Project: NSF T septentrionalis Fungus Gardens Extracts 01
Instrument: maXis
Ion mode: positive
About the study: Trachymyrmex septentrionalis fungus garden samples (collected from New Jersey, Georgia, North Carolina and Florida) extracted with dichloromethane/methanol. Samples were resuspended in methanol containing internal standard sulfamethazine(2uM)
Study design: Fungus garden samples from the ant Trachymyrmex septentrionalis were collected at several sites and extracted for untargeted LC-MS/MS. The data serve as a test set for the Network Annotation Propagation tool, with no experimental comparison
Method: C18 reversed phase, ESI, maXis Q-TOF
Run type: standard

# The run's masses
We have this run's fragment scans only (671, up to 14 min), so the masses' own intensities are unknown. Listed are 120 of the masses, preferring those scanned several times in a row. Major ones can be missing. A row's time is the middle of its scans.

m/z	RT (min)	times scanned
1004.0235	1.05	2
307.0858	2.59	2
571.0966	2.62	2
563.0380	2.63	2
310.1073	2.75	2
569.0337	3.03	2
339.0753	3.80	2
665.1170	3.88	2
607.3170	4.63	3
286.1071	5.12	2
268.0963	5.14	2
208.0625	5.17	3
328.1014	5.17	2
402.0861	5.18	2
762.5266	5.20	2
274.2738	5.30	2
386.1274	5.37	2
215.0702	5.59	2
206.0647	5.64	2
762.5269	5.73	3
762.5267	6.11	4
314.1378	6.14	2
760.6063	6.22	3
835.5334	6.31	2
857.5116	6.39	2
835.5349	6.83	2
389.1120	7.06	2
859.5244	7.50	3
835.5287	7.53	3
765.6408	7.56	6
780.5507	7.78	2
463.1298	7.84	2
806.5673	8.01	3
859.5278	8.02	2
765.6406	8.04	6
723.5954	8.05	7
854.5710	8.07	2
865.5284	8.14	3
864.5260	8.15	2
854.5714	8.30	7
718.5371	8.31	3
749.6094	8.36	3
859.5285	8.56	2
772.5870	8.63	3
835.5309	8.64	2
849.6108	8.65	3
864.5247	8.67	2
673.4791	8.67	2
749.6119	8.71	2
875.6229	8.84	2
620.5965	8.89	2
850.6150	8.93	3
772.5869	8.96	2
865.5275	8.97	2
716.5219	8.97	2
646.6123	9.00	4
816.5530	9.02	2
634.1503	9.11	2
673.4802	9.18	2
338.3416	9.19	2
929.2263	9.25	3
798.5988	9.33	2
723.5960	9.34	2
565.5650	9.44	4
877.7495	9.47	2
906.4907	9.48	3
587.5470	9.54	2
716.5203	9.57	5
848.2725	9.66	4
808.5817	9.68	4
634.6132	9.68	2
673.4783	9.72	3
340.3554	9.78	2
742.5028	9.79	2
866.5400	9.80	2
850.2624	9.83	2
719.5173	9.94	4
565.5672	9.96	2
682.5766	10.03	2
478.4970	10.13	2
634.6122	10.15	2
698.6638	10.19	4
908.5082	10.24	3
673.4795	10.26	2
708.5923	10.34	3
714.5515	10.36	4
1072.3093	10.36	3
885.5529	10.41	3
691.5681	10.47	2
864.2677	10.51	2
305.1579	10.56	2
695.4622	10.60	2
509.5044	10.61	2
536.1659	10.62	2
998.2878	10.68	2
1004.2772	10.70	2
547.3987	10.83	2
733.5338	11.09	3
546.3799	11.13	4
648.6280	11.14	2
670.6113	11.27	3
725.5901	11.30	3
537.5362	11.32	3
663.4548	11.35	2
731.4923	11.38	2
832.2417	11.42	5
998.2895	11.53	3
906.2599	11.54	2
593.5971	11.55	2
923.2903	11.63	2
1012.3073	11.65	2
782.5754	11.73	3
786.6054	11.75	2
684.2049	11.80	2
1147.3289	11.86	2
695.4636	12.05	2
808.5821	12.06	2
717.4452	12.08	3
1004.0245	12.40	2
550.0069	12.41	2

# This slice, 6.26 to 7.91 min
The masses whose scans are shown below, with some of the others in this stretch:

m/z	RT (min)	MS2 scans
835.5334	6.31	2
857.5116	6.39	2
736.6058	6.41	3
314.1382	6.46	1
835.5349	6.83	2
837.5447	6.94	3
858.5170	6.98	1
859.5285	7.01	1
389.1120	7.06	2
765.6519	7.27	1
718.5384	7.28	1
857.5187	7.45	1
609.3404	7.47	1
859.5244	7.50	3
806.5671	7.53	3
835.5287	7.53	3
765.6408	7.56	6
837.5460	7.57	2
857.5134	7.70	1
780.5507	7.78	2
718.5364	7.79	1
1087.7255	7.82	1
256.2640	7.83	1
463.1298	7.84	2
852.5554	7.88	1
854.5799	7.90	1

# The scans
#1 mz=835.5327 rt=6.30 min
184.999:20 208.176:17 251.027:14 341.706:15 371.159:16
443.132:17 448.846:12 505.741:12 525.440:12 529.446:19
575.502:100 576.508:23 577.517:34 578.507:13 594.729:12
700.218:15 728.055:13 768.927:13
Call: Likely formula C43H79O13P ([M+H]+, ion C43H80O13P+). Class: Glycerophospholipids.
Peak assignments:
m/z 184.999 C7H6O4P+
m/z 529.446 C31H61O6+
m/z 575.502 C37H67O4+
m/z 576.508 C37H68O4+•
m/z 577.517 C37H69O4+
m/z 578.507 C40H66O2+•

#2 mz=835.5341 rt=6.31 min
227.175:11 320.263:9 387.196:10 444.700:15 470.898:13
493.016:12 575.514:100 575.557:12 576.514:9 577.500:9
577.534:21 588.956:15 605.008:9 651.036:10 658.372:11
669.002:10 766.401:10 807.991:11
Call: Tentatively the lipid PI 34:2 (C43H79O13P, [M+H]+). A better scan would help confirm this.
Peak assignments:
m/z 387.196 C26H27O3+
m/z 575.514 C34H72O4P+
m/z 575.557 C42H71+
m/z 577.534 C41H69O+

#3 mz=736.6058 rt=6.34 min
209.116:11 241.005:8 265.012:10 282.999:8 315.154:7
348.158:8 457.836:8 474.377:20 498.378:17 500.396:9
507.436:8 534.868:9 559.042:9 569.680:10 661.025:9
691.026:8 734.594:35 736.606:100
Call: Best ion formula, uncertain: C44H82NO7+.

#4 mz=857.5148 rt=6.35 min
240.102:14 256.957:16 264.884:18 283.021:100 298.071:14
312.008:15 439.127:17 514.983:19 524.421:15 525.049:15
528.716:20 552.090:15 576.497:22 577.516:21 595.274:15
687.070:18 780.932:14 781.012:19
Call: Best ion formula, uncertain: C43H79NaO13P+.

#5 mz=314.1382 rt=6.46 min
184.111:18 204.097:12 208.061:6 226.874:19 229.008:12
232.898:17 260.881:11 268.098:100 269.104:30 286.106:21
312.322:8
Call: The ion is C18H20NO4+. A better scan would help confirm this.

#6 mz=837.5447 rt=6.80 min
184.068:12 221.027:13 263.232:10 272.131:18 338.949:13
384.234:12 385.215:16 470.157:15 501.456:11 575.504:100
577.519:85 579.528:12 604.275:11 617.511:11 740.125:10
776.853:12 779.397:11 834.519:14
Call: Best ion formula, uncertain: C43H82O13P+. A better scan would help confirm this.
Peak assignments:
m/z 470.157 C18H31O12P+•
m/z 575.504 C37H67O4+
m/z 577.519 C37H69O4+
m/z 617.511 C39H69O5+

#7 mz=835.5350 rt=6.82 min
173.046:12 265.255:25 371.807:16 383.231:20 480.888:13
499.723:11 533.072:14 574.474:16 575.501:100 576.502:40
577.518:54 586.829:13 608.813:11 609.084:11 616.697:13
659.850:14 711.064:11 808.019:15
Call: Best ion formula, uncertain: C43H80O13P+. A better scan would help confirm this.

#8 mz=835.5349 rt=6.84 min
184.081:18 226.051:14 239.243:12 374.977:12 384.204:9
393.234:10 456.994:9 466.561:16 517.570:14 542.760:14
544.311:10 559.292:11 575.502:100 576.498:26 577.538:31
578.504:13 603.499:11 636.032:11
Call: Tentatively the lipid PI 34:2 (C43H79O13P, [M+H]+). A better scan would help confirm this.
Peak assignments:
m/z 517.570 C37H73+
m/z 575.502 C37H67O4+
m/z 603.499 C38H67O5+

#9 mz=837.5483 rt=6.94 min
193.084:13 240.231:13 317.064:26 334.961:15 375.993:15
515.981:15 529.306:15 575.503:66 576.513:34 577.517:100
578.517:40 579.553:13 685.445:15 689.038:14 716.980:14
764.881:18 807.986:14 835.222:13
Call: Likely formula C43H81O13P ([M+H]+, ion C43H82O13P+).

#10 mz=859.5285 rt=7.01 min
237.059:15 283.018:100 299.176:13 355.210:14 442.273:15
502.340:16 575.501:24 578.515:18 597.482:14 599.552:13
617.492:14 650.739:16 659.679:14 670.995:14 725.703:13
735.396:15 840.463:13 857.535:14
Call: Tentatively the lipid PI 34:1 (C43H81O13P, [M+Na]+).
Peak assignments:
m/z 237.059 C6H14NaO8+
m/z 283.018 C6H13NaO9P+

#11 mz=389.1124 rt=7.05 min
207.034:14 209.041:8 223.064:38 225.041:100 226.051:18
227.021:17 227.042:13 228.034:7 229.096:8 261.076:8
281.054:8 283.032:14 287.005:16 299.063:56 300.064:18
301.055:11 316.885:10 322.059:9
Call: Likely siloxane background ion.

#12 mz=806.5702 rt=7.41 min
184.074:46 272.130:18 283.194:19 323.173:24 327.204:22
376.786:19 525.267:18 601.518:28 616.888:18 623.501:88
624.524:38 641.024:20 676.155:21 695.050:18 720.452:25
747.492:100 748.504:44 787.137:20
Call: Likely the lipid PC 38:6 (C46H80NO8P, [M+H]+).

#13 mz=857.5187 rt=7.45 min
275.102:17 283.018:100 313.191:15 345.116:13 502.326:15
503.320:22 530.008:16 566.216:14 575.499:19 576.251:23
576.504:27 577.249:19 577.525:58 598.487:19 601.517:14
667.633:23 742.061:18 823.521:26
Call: Best ion formula, uncertain: C43H79NaO13P+. A better scan would help confirm this.

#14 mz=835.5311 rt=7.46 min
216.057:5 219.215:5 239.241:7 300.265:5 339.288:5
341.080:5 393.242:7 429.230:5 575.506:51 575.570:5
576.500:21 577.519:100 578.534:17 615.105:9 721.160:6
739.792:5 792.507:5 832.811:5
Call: Likely formula C43H79O13P ([M+H]+, ion C43H80O13P+). Class: Glycerophospholipids.
Peak assignments:
m/z 339.288 C21H39O3+
m/z 393.242 C26H33O3+
m/z 577.519 C37H69O4+

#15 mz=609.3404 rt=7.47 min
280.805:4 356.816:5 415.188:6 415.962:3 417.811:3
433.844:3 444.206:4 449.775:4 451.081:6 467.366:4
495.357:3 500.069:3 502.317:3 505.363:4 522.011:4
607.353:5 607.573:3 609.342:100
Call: Best ion formula, uncertain: C34H50NaO8+. This ion alone may not settle the call.

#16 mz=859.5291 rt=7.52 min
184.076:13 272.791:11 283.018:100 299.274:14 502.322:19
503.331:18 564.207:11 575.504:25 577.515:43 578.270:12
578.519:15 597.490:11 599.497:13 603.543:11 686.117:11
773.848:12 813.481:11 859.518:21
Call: Likely formula C43H81O13P ([M+Na]+, ion C43H81NaO13P+). Class: Glycerophospholipids.
Peak assignments:
m/z 283.018 C6H13NaO9P+
m/z 299.274 C22H35+
m/z 575.504 C37H67O4+
m/z 577.515 C35H70NaO4+

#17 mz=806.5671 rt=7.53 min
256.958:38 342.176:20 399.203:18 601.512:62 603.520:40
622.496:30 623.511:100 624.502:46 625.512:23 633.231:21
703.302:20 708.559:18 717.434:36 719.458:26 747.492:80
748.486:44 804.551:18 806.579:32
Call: Best ion formula, uncertain: C44H82NNaO8P+.

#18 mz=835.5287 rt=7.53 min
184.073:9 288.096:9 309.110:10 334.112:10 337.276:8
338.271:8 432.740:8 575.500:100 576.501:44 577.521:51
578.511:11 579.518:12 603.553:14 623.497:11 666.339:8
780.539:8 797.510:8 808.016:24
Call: Best ion formula, uncertain: C43H80O13P+. A better scan would help confirm this.

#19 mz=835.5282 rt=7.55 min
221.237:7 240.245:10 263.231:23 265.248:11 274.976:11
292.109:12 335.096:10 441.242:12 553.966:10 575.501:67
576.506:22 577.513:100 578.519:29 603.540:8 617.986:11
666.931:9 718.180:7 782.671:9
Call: Best ion formula, uncertain: C43H80O13P+. A better scan would help confirm this.

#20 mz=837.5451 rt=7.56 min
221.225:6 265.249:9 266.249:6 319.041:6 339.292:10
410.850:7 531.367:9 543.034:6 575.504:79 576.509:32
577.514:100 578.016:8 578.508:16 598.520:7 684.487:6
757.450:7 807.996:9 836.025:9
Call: Best ion formula, uncertain: C43H82O13P+. A better scan would help confirm this.
Peak assignments:
m/z 319.041 C8H16O11P+
m/z 531.367 C25H56O9P+
m/z 575.504 C37H67O4+
m/z 578.508 C40H66O2+•

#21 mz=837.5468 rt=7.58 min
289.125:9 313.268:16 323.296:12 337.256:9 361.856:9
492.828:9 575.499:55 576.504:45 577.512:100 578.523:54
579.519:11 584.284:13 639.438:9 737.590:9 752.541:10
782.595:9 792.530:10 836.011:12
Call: Best ion formula, uncertain: C43H82O13P+. A better scan would help confirm this.

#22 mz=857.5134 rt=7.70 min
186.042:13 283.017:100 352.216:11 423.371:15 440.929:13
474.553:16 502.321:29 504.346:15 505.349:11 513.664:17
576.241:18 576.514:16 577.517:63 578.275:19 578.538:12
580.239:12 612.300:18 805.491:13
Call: Best ion formula, uncertain: C43H79NaO13P+. A better scan would help confirm this.

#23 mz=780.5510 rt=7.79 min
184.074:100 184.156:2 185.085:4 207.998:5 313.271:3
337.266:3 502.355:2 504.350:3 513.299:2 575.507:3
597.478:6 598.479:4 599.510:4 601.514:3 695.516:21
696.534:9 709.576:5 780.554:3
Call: Fragments are those of a phosphatidylcholine. Mass fits PC 36:5, C44H78NO8P, as [M+H]+. Sum composition; the individual chains are not resolved.
Peak assignments:
m/z 184.074 C5H15NO4P+
m/z 598.479 C31H69NO7P+ loss of C13H10O
m/z 696.534 C40H75NO6P+ loss of C4H4O2
m/z 780.554 C44H79NO8P+ precursor

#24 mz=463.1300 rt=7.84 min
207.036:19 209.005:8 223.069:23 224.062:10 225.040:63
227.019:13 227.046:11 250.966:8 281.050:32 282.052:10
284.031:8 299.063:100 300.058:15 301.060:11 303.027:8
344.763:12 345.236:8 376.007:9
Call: No confident formula. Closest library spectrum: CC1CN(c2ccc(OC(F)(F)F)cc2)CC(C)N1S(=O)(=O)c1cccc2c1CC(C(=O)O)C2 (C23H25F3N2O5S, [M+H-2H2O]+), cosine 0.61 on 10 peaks; too weak to name it.

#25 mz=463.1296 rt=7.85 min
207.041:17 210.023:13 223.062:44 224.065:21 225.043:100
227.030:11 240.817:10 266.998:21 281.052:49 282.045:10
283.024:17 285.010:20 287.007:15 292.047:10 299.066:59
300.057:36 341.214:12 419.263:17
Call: Likely siloxane background ion.

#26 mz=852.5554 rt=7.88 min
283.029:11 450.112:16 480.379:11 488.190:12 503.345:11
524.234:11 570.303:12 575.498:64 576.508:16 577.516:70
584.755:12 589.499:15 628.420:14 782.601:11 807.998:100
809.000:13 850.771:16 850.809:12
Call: Best ion formula, uncertain: C43H83NO13P+. A better scan would help confirm this.

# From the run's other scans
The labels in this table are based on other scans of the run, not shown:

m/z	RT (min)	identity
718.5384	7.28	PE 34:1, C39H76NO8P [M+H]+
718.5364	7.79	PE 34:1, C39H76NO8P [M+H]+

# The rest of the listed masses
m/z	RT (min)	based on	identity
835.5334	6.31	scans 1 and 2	tentatively PI 34:2, C43H79O13P [M+H]+
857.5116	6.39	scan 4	tentatively C43H79NaO13P+
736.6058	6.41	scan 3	tentatively C44H82NO7+
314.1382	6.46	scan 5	probably C18H20NO4+
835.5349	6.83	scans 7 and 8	tentatively PI 34:2, C43H79O13P [M+H]+
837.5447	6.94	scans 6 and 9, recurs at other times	probably C43H81O13P [M+H]+ (perhaps background, or a peak's tail)
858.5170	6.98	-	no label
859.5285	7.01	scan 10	tentatively PI 34:1, C43H81O13P [M+Na]+
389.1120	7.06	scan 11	probably a siloxane background ion
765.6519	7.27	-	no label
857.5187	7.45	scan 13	tentatively C43H79NaO13P+
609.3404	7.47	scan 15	tentatively C34H50NaO8+
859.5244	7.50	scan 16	probably C43H81O13P [M+Na]+
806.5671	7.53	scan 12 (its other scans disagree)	likely PC 38:6, C46H80NO8P [M+H]+
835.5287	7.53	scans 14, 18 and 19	probably C43H79O13P [M+H]+
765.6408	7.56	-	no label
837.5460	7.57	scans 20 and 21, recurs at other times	tentatively C43H82O13P+ (perhaps background, or a peak's tail)
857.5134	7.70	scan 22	tentatively C43H79NaO13P+
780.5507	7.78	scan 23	PC 36:5, C44H78NO8P [M+H]+
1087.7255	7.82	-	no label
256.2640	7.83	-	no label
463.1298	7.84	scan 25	probably a siloxane background ion
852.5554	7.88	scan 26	tentatively C43H83NO13P+
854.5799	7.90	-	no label